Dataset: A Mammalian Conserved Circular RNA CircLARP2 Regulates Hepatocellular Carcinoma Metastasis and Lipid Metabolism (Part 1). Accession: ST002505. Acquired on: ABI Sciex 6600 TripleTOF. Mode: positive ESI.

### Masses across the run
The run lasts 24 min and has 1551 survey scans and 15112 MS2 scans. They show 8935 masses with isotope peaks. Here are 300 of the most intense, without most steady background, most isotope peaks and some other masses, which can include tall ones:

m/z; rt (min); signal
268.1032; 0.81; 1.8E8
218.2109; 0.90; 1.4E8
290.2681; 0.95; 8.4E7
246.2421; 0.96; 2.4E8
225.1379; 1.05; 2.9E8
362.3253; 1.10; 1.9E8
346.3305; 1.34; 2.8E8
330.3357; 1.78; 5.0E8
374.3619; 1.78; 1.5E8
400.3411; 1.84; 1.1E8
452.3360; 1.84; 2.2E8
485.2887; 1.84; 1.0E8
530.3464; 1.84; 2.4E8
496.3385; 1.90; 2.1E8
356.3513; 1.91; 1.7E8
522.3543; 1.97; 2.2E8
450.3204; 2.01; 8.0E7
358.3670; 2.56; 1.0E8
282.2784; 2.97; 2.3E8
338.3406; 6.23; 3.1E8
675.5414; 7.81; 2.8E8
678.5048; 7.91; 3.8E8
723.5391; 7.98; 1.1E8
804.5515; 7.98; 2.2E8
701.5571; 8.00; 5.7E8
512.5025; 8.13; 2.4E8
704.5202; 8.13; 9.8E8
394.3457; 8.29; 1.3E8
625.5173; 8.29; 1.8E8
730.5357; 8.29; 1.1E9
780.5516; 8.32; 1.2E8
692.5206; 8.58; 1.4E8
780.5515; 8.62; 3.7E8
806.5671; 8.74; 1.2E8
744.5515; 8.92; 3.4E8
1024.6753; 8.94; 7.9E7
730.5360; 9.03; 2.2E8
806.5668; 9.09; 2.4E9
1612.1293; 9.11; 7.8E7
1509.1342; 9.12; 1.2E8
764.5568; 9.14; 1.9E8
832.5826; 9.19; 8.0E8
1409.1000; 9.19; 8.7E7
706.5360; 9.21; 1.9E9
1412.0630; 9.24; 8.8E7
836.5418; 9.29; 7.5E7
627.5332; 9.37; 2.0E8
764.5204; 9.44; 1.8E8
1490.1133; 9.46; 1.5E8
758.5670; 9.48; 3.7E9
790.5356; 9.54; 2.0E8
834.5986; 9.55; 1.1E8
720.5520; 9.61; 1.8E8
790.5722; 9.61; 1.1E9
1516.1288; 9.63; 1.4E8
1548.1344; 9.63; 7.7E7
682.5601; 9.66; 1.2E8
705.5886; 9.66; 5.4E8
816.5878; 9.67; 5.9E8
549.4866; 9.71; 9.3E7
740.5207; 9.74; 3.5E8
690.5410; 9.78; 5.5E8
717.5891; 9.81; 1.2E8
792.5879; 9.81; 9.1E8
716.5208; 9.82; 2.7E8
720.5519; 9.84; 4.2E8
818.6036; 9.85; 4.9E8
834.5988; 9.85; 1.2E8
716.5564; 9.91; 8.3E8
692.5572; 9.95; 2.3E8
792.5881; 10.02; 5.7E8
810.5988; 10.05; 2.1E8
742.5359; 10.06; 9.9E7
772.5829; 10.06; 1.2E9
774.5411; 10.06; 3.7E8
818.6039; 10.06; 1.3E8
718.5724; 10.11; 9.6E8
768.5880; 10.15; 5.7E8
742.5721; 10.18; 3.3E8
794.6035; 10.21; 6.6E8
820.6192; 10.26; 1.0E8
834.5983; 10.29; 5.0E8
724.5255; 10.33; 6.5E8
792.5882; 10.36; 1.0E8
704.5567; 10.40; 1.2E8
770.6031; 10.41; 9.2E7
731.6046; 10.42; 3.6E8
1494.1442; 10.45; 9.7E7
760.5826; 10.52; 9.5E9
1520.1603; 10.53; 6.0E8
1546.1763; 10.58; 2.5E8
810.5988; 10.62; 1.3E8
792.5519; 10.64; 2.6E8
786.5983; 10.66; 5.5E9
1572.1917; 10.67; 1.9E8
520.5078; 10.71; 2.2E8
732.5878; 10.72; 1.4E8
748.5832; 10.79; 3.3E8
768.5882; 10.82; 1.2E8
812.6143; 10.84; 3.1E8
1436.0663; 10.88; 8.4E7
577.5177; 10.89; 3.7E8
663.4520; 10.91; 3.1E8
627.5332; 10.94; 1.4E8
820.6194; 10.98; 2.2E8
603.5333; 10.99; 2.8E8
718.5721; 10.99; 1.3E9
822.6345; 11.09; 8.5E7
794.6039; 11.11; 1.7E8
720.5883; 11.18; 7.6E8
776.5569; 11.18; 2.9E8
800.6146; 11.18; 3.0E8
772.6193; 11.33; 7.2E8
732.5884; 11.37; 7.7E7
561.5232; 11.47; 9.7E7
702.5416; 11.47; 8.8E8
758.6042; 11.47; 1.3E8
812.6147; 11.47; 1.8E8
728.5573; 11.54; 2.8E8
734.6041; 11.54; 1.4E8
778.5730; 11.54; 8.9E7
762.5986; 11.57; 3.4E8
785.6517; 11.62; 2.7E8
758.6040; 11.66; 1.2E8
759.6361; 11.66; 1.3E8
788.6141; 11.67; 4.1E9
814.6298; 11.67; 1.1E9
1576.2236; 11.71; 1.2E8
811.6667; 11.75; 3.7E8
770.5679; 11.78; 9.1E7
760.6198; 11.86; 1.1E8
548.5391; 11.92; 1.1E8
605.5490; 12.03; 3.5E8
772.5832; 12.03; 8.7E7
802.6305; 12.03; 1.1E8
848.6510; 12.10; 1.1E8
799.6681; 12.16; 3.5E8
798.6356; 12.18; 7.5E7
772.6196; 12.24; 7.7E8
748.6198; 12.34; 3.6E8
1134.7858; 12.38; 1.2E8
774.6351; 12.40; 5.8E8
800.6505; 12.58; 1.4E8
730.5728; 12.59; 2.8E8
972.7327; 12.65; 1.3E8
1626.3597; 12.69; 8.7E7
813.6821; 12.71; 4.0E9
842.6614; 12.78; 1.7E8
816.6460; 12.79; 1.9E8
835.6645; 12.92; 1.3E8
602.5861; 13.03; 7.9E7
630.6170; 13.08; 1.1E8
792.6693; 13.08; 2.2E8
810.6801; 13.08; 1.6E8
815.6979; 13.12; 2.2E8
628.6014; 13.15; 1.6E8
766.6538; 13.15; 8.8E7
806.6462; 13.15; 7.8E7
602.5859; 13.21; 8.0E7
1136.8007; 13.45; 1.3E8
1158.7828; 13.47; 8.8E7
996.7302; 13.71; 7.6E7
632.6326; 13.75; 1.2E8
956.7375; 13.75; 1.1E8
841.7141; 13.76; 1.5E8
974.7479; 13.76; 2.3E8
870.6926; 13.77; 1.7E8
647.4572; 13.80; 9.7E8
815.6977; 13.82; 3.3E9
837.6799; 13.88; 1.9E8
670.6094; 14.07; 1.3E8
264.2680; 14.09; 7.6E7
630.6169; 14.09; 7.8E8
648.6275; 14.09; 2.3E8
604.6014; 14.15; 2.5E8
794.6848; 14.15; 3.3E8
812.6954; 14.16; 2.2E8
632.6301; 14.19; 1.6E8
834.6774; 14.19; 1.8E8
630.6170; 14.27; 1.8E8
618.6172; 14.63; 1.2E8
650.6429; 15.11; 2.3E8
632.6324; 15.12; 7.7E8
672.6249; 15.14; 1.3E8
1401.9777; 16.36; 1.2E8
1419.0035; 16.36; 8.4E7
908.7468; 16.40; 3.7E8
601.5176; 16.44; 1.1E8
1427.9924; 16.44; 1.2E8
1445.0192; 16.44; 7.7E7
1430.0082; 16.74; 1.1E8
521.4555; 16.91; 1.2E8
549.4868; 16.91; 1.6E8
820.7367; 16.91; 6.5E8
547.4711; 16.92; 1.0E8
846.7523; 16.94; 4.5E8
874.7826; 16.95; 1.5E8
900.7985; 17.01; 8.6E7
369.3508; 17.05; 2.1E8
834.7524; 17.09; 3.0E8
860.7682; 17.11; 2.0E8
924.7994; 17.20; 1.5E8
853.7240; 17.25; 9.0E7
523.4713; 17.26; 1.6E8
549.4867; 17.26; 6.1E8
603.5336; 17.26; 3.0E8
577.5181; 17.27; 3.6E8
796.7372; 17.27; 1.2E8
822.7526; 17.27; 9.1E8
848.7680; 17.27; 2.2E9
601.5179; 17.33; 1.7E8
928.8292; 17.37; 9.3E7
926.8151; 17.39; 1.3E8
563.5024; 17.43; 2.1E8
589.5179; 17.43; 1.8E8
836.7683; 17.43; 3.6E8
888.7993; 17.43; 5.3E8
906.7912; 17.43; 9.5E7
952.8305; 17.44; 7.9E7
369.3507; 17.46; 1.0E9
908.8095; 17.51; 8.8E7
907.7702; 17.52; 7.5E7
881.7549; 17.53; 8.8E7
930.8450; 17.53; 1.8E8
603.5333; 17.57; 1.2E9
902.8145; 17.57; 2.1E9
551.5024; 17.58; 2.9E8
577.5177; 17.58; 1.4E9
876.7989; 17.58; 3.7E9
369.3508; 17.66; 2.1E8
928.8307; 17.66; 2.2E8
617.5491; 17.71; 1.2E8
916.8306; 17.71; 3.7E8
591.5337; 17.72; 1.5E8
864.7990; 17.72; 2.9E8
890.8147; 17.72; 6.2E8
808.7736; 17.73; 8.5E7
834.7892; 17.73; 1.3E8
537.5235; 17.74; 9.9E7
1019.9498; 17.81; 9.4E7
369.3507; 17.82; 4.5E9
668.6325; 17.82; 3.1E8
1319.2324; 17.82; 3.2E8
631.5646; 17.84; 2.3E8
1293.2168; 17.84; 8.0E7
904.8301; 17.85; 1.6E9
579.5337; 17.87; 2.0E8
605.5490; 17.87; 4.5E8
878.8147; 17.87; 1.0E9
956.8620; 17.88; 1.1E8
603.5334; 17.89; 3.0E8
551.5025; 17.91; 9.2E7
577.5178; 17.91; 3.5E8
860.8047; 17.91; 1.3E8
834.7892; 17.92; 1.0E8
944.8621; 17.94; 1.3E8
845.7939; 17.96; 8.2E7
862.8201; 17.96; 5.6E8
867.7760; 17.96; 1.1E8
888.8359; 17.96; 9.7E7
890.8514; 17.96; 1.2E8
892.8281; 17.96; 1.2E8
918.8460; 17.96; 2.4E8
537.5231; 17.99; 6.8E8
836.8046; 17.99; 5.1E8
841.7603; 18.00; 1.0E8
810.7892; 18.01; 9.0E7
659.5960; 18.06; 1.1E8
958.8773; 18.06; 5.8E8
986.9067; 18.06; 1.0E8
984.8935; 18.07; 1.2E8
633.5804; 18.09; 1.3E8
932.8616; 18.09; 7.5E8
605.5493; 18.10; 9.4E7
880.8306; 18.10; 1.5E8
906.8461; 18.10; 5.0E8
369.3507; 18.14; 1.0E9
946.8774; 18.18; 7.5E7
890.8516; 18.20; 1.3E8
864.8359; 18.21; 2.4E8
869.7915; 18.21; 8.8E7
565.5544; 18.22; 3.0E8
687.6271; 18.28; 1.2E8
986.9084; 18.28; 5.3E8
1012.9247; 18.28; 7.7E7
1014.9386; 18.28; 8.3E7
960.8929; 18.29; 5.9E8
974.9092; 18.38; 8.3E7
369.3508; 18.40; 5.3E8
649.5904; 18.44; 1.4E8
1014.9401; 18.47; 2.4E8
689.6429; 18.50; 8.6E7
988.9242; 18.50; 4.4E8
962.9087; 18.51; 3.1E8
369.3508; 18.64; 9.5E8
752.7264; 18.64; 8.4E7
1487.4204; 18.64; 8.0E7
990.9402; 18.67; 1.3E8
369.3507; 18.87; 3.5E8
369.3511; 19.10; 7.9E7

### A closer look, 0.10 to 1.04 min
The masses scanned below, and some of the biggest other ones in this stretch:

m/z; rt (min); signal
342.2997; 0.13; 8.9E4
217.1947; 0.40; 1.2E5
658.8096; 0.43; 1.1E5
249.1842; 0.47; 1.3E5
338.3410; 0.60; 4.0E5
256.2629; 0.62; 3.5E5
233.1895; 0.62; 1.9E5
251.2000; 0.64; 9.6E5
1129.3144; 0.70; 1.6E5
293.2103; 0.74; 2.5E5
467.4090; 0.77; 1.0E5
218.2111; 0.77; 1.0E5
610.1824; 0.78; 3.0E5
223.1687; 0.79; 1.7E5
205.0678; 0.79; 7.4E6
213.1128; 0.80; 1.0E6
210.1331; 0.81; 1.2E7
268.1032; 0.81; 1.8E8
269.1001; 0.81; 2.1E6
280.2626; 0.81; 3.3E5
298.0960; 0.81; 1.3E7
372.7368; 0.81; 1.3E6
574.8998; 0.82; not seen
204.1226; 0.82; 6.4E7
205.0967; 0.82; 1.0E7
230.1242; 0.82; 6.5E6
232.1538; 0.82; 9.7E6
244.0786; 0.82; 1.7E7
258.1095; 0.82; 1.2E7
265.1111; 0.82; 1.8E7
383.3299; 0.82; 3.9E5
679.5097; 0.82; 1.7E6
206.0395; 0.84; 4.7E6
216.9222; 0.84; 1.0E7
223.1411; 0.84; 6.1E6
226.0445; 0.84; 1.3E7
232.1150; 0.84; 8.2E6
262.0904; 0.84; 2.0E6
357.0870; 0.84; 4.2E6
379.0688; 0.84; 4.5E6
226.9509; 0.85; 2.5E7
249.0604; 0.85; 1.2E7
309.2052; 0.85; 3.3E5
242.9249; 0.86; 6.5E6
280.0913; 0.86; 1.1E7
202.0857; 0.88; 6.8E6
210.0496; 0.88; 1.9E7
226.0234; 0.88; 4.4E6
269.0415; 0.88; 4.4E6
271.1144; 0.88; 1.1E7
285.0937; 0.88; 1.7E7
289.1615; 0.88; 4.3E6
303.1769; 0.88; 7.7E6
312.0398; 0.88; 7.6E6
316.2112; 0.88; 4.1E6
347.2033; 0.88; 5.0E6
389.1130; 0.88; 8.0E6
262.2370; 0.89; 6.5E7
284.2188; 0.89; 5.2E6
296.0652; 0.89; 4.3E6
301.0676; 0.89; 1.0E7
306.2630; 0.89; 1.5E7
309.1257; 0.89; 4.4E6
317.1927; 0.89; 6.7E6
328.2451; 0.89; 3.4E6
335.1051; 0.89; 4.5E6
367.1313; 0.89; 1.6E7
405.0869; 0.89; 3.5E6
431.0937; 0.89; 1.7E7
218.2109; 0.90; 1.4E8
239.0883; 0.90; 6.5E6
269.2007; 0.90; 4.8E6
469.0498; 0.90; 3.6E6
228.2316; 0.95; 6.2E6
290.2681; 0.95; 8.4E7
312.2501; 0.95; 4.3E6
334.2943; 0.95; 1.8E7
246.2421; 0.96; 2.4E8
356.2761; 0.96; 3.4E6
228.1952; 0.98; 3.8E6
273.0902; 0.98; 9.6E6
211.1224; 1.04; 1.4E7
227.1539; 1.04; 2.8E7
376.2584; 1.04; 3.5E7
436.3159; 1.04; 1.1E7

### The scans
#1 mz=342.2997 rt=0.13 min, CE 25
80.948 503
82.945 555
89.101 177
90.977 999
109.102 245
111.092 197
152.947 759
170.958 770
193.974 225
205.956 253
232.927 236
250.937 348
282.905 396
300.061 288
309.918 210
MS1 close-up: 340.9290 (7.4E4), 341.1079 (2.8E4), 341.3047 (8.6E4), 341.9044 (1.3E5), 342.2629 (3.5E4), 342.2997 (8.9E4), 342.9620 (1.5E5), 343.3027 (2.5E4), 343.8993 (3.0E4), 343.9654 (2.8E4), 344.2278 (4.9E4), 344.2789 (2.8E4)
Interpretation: By mass alone: 111.092 C6H11N2+, 109.102 C8H13+. The spectrum may be mixed.

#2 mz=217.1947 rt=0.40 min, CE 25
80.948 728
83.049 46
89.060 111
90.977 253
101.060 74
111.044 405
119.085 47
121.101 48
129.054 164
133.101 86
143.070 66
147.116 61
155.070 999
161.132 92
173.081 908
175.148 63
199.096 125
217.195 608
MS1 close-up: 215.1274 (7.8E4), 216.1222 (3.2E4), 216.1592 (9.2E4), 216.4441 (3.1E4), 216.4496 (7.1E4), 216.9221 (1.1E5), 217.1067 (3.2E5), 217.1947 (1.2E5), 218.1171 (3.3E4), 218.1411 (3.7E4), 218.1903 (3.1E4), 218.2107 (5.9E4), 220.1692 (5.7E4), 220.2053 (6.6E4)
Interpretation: Best ion formula, uncertain: C16H25+. The call may need more than this one scan. Some main peaks are unassigned, so the spectrum may be mixed. The spectrum may be mixed.

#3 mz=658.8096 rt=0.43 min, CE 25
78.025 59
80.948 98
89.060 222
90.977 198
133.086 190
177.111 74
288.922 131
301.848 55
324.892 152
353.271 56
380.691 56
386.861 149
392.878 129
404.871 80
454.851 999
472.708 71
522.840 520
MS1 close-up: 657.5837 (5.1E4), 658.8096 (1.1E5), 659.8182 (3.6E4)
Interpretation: Reads as inorganic or metal-containing ion. Estimated probability 0.80.

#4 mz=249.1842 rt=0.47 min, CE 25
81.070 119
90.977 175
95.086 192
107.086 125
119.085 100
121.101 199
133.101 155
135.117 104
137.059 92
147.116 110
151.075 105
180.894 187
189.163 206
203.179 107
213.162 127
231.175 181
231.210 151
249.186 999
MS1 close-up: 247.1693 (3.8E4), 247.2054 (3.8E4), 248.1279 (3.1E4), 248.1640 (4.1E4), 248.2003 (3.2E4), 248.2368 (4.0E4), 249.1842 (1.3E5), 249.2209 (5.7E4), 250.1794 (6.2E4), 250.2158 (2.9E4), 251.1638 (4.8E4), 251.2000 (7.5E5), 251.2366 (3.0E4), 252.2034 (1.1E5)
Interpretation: Ion formula C16H25O2+; adduct and structure open. Estimated probability 1.00.
Annotated peaks:
- 249.186 precursor
- 231.175 C16H23O+
- 203.179 C15H23+
- 151.075 C9H11O2+
- 147.116 C11H15+
- 137.059 C8H9O2+
- 135.117 C10H15+
- 133.101 C10H13+
- 121.101 C9H13+
- 119.085 C9H11+
- 107.086 C8H11+
- 95.086 C7H11+
- 81.070 C6H9+

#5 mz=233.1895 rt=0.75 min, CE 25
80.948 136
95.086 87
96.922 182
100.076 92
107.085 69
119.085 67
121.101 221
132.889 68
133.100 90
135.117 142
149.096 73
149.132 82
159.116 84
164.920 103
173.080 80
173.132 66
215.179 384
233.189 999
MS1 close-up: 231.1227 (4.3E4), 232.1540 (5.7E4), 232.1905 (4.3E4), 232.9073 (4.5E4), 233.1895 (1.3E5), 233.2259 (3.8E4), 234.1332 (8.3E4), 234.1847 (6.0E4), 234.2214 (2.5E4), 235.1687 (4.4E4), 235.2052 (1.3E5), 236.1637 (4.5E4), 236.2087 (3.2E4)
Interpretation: Ion formula C16H25O+; adduct and structure open. Estimated probability 1.00.
Annotated peaks:
- 233.189 precursor
- 215.179 C16H23+
- 173.132 C13H17+
- 159.116 C12H15+
- 149.132 C11H17+
- 149.096 C10H13O+
- 135.117 C10H15+
- 133.100 C10H13+
- 121.101 C9H13+
- 119.085 C9H11+
- 107.085 C8H11+
- 95.086 C7H11+

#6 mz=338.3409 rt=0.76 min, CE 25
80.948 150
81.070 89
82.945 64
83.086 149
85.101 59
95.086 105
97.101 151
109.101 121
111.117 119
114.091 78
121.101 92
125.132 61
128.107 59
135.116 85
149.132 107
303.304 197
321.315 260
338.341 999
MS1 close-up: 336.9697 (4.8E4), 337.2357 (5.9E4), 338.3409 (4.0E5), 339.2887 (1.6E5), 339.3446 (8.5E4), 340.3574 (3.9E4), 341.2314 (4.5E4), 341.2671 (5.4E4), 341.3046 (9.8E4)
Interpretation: Likely formula C22H43NO ([M+H]+, ion C22H44NO+). Estimated probability 0.96.
Annotated peaks:
- 338.341 precursor
- 321.315 C22H41O+
- 149.132 C11H17+
- 135.116 C10H15+
- 128.107 C7H14NO+
- 125.132 C9H17+
- 121.101 C9H13+
- 114.091 C6H12NO+
- 111.117 C8H15+
- 109.101 C8H13+
- 97.101 C7H13+
- 95.086 C7H11+
- 85.101 C6H13+
- 83.086 C6H11+
- 81.070 C6H9+

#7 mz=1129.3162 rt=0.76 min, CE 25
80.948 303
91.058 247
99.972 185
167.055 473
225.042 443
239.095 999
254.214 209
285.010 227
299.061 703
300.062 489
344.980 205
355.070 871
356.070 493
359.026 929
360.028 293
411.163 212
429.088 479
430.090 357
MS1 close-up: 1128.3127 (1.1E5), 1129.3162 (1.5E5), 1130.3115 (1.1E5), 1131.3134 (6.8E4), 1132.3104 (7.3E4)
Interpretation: Reads as siloxane background ion. Estimated probability 0.95.

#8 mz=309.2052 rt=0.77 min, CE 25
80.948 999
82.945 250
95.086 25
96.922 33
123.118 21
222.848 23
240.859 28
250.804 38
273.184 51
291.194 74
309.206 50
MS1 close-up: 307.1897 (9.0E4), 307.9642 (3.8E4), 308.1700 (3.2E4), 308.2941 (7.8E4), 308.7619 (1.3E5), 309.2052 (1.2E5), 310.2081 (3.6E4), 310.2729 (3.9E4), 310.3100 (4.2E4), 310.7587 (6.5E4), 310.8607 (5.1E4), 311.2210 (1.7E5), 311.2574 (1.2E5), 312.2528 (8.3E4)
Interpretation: Best ion formula, uncertain: C18H29O4+. This ion alone may not settle the call. Some main peaks are unassigned, so the spectrum may be mixed. The spectrum may be mixed.

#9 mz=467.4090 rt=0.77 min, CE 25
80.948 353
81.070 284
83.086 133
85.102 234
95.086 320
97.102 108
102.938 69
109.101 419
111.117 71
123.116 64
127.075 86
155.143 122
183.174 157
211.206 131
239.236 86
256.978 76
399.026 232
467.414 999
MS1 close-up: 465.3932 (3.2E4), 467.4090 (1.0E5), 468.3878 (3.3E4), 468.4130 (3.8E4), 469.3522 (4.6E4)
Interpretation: By mass alone: 111.117 C8H15+, 109.101 C8H13+, 97.102 C7H13+, 95.086 C7H11+, 85.102 C6H13+, 81.070 C6H9+.

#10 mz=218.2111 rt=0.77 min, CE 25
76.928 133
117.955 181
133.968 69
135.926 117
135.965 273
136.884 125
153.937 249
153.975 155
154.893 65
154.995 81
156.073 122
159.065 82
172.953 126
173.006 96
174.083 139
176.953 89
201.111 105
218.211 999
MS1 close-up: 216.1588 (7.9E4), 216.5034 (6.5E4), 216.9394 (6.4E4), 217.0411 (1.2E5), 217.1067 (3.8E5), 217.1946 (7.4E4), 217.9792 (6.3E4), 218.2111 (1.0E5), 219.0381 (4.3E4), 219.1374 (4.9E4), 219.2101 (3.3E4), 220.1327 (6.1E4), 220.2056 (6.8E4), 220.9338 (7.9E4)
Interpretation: Best ion formula, uncertain: C12H28NO2+.

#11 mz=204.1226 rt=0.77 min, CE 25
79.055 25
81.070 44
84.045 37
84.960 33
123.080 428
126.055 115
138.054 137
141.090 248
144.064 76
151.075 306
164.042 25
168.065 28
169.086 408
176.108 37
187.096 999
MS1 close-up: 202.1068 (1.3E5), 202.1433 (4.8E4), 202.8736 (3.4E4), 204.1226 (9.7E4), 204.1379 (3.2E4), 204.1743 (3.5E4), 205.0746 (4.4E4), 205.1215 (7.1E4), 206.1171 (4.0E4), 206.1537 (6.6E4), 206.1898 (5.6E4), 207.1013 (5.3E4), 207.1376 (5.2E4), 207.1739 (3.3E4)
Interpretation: Ion formula C9H18NO4+; adduct and structure open. Estimated probability 1.00.
Annotated peaks:
- 187.096 C9H15O4+
- 169.086 C9H13O3+
- 151.075 C9H11O2+
- 141.090 C8H13O2+
- 123.080 C8H11O+
- 81.070 C6H9+

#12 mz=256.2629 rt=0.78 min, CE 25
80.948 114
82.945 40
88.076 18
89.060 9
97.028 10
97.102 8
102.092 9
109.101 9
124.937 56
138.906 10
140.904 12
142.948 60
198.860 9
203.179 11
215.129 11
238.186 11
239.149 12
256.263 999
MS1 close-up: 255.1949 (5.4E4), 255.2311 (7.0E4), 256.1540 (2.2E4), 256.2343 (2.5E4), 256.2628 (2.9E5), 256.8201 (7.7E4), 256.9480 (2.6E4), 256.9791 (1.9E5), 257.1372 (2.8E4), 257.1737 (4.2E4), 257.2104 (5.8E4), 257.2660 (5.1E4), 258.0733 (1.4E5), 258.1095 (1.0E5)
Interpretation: Best ion formula, uncertain: C16H34NO+. The call may need more than this one scan.

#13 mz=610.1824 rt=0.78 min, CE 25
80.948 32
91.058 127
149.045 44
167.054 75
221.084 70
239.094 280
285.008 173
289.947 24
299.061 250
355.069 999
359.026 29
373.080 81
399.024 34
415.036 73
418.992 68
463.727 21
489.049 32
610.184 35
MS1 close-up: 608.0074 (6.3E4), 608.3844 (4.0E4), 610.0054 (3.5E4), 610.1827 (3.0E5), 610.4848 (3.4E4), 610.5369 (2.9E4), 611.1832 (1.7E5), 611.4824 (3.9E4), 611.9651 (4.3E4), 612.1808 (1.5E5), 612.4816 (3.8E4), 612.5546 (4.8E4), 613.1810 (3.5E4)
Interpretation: Reads as siloxane background ion. Estimated probability 0.95.

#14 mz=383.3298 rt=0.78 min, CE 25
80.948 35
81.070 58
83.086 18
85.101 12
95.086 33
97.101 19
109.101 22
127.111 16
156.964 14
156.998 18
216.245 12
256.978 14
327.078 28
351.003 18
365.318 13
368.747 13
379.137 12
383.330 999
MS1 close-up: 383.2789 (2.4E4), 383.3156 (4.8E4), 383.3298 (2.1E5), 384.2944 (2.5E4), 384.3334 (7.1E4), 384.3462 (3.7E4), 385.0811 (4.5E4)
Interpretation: Best ion formula, uncertain: C27H43O+. Estimated probability 0.55.
Annotated peaks:
- 383.330 precursor
- 127.111 C8H15O+
- 109.101 C8H13+
- 97.101 C7H13+
- 95.086 C7H11+
- 85.101 C6H13+
- 83.086 C6H11+
- 81.070 C6H9+
Ranked candidates for C27H42O [M+H]+:
- 3,5-cholestadien-7-one, CC(C)CCCC(C)C1CCC2C3C(=O)C=C4C=CCCC4(C)C3CCC12C 29%
- CC(C)CCCC(C)C1CCC2C3CC=C4C(=O)C=CCC4(C)C3CCC12C 5%
- CC(C)CCCC(C)C1CCC2C3C(C=O)=C4C=CCCC4(C)C3CCC12C 5%
- other 61%

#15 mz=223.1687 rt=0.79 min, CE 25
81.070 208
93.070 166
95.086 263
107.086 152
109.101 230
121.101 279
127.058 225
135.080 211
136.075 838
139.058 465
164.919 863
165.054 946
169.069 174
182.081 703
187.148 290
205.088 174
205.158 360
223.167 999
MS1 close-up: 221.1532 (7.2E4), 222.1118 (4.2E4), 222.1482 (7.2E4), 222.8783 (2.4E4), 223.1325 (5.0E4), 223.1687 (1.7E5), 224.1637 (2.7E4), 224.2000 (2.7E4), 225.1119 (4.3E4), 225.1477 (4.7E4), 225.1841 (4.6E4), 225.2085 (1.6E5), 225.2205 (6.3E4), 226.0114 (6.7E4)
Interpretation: Losses from the precursor: H2O to 205.158, 2 H2O to 187.148. By mass alone: 135.080 C9H11O+, 121.101 C9H13+, 109.101 C8H13+, 107.086 C8H11+, 95.086 C7H11+, 93.070 C7H9+, 81.070 C6H9+.

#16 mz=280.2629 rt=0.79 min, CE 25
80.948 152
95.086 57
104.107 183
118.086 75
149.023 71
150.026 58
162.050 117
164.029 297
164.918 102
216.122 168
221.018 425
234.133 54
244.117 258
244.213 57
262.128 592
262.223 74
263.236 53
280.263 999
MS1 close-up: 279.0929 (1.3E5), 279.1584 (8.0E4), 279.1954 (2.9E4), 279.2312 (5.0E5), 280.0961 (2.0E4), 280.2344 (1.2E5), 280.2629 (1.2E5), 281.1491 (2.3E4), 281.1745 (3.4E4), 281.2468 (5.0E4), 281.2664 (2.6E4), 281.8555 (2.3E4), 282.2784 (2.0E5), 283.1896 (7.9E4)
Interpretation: Best ion formula, uncertain: C18H34NO+. The call may need more than this one scan. The spectrum may be mixed.

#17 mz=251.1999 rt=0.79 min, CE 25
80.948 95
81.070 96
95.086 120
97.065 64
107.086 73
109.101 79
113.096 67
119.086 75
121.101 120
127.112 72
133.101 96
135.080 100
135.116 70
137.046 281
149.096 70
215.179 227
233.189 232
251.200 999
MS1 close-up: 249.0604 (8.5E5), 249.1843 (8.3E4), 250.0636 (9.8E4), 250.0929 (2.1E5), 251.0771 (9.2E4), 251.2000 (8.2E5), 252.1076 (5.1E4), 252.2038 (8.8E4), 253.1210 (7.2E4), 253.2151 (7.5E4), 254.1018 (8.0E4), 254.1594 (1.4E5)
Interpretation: Ion formula C16H27O2+; adduct and structure open. Estimated probability 1.00.
Annotated peaks:
- 251.200 precursor
- 233.189 C16H25O+
- 215.179 C16H23+
- 149.096 C10H13O+
- 135.116 C10H15+
- 135.080 C9H11O+
- 133.101 C10H13+
- 127.112 C8H15O+
- 121.101 C9H13+
- 119.086 C9H11+
- 113.096 C7H13O+
- 109.101 C8H13+
- 107.086 C8H11+
- 97.065 C6H9O+
- 95.086 C7H11+
- 81.070 C6H9+

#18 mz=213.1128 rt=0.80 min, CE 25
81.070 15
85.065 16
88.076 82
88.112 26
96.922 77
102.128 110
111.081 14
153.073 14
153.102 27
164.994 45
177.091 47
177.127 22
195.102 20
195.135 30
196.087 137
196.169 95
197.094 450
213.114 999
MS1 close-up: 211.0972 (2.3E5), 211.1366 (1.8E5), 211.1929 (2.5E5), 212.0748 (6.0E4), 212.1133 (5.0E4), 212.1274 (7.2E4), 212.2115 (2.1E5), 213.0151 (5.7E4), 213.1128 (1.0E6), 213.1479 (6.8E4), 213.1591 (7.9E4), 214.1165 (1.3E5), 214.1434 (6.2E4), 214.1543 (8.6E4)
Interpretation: Likely formula C12H12N4 ([M+H]+, ion C12H13N4+). Estimated probability 0.82.
Annotated peaks:
- 213.114 precursor
- 197.094 C12H11N3+•
- 196.087 C12H10N3+
Ranked candidates for C12H12N4 [M+H]+:
- carbazole-3,6,9-triamine, Nc1ccc2c(c1)c1cc(N)ccc1n2N 12%
- carbazole-2,7,9-triamine, Nc1ccc2c3ccc(N)cc3n(N)c2c1 10%
- 5,10-dihydrophenazine-2,8-diamine, Nc1ccc2c(c1)Nc1cc(N)ccc1N2 5%
- biphenylene-2,3,6,7-tetramine, Nc1cc2c(cc1N)-c1cc(N)c(N)cc1-2 5%
- other 68%

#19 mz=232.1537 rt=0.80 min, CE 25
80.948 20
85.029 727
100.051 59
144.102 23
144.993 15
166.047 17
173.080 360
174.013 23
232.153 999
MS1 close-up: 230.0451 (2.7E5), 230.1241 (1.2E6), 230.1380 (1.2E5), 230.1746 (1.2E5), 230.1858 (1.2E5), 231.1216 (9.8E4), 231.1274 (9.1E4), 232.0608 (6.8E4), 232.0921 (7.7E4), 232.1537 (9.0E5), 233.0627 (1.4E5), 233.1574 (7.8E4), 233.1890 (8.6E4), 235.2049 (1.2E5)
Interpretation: CAR 4:0, C11H21NO4, [M+H]+; acylcarnitine by its class-specific fragments.
Annotated peaks:
- 232.153 precursor
- 173.080 C8H13O4+
- 85.029 C4H5O2+

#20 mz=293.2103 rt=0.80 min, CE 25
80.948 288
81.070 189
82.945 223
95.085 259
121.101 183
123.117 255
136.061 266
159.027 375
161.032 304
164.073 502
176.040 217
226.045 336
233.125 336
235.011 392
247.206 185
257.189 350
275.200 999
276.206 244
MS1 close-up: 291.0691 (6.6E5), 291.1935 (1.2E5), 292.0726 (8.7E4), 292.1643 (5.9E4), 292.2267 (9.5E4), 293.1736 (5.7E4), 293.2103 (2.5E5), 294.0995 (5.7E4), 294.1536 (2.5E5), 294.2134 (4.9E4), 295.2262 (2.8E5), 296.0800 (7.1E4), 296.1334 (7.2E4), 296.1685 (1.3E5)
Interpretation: Losses from the precursor: H2O to 275.200, 2 H2O to 257.189, CH2O2 to 247.206. By mass alone: 123.117 C9H15+, 121.101 C9H13+, 95.085 C7H11+, 81.070 C6H9+.

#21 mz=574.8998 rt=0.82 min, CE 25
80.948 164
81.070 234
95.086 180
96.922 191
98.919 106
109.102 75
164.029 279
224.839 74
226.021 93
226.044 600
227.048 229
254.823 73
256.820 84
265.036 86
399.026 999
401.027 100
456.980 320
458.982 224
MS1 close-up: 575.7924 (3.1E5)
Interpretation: By mass alone: 109.102 C8H13+, 95.086 C7H11+, 81.070 C6H9+.

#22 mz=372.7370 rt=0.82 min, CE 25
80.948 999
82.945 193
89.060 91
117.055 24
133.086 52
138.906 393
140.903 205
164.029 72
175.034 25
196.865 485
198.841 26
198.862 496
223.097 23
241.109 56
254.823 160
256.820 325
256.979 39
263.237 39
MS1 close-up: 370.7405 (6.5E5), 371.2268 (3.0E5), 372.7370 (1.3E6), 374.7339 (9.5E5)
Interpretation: Reads as inorganic or metal-containing ion. Estimated probability 0.80.

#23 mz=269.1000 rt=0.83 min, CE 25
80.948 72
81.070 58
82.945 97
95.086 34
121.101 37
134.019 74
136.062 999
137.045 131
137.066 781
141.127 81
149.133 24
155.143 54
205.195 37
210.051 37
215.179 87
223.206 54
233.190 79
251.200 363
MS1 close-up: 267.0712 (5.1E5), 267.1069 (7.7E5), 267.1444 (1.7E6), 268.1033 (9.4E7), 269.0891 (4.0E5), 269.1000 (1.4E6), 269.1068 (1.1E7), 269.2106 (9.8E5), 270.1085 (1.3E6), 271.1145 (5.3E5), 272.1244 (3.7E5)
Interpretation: By mass alone: 137.045 C5H5N4O+, 136.062 C5H6N5+, 81.070 C6H9+. Often a marker: 136.062 (protonated adenine); isomers are possible. The spectrum may be mixed.

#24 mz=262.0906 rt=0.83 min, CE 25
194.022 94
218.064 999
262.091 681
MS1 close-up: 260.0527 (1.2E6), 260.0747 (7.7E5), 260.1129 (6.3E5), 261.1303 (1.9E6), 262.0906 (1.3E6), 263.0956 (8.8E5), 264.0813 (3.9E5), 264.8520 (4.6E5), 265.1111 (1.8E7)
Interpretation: No annotation.

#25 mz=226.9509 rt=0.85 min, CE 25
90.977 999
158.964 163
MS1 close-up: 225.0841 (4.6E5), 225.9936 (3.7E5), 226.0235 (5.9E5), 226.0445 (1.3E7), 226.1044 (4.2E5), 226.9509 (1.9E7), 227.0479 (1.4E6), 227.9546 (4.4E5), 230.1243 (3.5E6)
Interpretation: Reads as salt cluster ion. Estimated probability 0.97.

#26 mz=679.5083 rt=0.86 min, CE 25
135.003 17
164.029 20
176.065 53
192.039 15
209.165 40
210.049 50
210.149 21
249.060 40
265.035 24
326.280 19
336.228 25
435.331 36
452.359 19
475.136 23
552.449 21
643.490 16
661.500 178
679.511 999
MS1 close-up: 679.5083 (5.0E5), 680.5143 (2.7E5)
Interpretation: Losses from the precursor: H2O to 661.500.

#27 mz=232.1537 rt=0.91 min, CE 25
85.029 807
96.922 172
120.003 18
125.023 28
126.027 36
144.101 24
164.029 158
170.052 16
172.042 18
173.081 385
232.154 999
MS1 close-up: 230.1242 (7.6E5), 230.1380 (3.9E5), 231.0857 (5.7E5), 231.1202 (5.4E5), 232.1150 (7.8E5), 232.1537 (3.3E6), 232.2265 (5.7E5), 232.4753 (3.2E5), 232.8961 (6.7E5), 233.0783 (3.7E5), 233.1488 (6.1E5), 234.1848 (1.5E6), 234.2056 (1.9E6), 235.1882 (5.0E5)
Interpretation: acylcarnitine; CAR 4:0; C11H21NO4; [M+H]+. The spectrum gives chain length, not branching or attachment site.
Annotated peaks:
- 232.154 precursor
- 173.081 C8H13O4+
- 85.029 C4H5O2+

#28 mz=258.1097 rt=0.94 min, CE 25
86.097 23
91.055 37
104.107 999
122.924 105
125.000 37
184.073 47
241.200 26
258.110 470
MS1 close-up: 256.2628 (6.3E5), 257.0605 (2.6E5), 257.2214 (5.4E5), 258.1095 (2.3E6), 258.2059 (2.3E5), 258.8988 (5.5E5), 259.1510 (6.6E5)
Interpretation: Ranked ion formulas (unconfirmed): C8H21NO6P+, score 0.73. Assuming C8H21NO6P+: fragments: 184.073 C5H15NO4P+, 104.107 C5H14NO+. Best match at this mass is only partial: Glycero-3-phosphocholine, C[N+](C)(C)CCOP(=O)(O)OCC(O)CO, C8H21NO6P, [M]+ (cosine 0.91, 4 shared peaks).

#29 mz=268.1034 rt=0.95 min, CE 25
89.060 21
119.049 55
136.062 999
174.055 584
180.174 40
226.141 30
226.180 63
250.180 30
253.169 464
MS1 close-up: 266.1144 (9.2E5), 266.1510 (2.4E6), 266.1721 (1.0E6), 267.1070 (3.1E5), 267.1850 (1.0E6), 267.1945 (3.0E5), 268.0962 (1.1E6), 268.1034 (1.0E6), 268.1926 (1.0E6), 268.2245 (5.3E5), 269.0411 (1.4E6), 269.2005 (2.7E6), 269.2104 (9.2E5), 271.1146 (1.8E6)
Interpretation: Losses from the precursor: C5H8O4 to 136.062. By mass alone: 136.062 C5H6N5+. Often a marker: 136.062 (protonated adenine); isomers are possible. The spectrum may be mixed.

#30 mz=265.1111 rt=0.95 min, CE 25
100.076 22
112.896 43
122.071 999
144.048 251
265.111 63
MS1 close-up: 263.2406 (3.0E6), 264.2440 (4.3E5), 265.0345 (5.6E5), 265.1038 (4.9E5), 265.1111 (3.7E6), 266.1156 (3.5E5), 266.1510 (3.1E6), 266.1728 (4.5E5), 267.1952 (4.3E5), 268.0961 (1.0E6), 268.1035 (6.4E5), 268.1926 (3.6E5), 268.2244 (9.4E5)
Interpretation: Ion formula C12H17N4OS+; adduct and structure open. Estimated probability 1.00. Likely class: Diazines.
Annotated peaks:
- 265.111 precursor
- 144.048 C6H10NOS+
- 122.071 C6H8N3+

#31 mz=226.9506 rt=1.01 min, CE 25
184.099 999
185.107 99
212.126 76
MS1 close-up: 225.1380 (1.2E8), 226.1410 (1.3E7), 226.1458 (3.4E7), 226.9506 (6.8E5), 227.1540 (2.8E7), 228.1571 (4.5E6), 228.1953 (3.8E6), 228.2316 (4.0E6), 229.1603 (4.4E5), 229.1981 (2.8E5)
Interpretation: Reads as salt cluster ion. A better scan would help confirm this. Estimated probability 0.93. The spectrum may be mixed.

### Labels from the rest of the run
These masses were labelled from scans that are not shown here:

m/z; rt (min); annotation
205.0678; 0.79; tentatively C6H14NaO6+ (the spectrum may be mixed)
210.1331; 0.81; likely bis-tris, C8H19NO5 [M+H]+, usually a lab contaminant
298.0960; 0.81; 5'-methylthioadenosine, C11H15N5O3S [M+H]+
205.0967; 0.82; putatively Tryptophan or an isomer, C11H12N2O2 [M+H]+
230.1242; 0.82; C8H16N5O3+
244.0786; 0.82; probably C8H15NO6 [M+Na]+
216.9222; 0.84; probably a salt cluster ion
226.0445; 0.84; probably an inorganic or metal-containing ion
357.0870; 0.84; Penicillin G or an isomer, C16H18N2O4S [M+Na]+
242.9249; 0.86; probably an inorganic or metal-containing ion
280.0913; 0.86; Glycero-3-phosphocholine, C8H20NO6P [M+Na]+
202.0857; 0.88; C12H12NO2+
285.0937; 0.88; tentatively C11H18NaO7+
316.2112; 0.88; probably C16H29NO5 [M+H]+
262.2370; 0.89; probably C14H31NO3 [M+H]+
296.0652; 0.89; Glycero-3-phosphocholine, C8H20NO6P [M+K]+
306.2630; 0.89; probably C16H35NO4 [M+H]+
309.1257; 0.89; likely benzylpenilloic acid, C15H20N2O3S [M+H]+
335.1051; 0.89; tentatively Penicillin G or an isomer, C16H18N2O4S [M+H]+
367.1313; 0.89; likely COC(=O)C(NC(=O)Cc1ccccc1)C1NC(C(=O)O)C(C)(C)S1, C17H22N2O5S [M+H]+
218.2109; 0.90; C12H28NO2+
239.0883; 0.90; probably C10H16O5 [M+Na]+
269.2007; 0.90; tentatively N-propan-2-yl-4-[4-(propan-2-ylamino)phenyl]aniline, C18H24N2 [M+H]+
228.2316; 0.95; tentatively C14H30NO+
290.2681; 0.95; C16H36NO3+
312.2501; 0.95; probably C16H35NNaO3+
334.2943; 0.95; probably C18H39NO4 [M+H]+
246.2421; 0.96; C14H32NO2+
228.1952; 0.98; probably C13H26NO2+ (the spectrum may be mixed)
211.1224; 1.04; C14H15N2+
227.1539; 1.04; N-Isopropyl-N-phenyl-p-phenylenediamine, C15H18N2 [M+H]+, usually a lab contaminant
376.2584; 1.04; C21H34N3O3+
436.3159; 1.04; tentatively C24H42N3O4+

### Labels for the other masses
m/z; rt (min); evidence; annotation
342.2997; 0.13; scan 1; unknown
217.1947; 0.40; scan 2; tentatively C16H25+ (the spectrum may be mixed)
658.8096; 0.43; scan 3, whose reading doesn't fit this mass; unknown
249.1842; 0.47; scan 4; C16H25O2+
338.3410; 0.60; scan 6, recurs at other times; probably C22H43NO [M+H]+ (perhaps background, or a peak's tail)
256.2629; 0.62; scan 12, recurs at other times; tentatively C16H34NO+ (perhaps background, or a peak's tail)
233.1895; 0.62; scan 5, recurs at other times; C16H25O+ (perhaps background, or a peak's tail)
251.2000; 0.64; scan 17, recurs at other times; C16H27O2+ (perhaps background, or a peak's tail)
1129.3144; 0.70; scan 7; probably a siloxane background ion
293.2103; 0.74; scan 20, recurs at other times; unknown (perhaps background, or a peak's tail)
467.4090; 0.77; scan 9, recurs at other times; unknown (perhaps background, or a peak's tail)
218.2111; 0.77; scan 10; tentatively C12H28NO2+
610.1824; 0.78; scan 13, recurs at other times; probably a siloxane background ion (perhaps background, or a peak's tail)
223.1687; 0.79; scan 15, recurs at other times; unknown (perhaps background, or a peak's tail)
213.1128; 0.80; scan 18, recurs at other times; probably C12H12N4 [M+H]+ (perhaps background, or a peak's tail)
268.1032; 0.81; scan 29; unknown
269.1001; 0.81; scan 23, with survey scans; probably an isotope peak of 268.1032
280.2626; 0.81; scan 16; tentatively C18H34NO+ (the spectrum may be mixed)
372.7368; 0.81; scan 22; probably an inorganic or metal-containing ion
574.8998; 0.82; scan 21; unknown
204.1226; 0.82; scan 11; C9H18NO4+
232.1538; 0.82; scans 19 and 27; CAR 4:0, C11H21NO4 [M+H]+
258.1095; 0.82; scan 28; unknown
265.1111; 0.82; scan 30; C12H17N4OS+
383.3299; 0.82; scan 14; tentatively C27H43O+
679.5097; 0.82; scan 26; unknown
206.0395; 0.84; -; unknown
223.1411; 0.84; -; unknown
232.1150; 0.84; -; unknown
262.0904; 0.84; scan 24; unknown
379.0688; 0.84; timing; probably [M+2Na-H]+ of the molecule that gives 357.0870 (Penicillin G or an isomer)
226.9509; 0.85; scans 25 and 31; probably a salt cluster ion
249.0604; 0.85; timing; probably [M+2Na-H]+ of the molecule that gives 205.0967 (putatively Tryptophan or an isomer)
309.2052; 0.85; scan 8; tentatively C18H29O4+ (the spectrum may be mixed)
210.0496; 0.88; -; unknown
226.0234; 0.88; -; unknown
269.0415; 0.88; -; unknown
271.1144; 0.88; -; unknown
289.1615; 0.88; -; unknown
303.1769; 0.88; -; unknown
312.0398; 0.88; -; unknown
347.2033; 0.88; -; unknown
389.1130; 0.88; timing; probably [M+Na]+ of the molecule that gives 367.1313 (C17H22N2O5S)
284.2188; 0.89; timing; probably [M+Na]+ of the molecule that gives 262.2370 (C14H31NO3)
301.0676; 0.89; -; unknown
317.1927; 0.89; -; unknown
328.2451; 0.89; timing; probably [M+Na]+ of the molecule that gives 306.2630 (C16H35NO4)
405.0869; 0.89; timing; probably [M+K]+ of the molecule that gives 367.1313 (C17H22N2O5S)
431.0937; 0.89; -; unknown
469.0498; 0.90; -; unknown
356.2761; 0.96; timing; probably [M+Na]+ of the molecule that gives 334.2943 (C18H39NO4)
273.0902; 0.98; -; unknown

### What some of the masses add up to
- At 0.82 min, 2 masses probably come from one molecule, putatively Tryptophan or an isomer (C11H12N2O2): 205.0967 [M+H]+ and 249.0604 [M+2Na-H]+.
- At 0.84 min, 2 masses probably come from one molecule, Penicillin G or an isomer (C16H18N2O4S): 357.0870 [M+Na]+ and 379.0688 [M+2Na-H]+.
- At 0.89 min, 3 masses probably come from one molecule, likely COC(=O)C(NC(=O)Cc1ccccc1)C1NC(C(=O)O)C(C)(C)S1 (C17H22N2O5S): 367.1313 [M+H]+, 389.1130 [M+Na]+ and 405.0869 [M+K]+.
- At 0.89 min, 2 masses probably come from one molecule, C14H31NO3: 262.2370 [M+H]+ and 284.2188 [M+Na]+.
- At 0.89 min, 2 masses probably come from one molecule, C16H35NO4: 306.2630 [M+H]+ and 328.2451 [M+Na]+.
- At 0.95 min, 2 masses probably come from one molecule, C18H39NO4: 334.2943 [M+H]+ and 356.2761 [M+Na]+.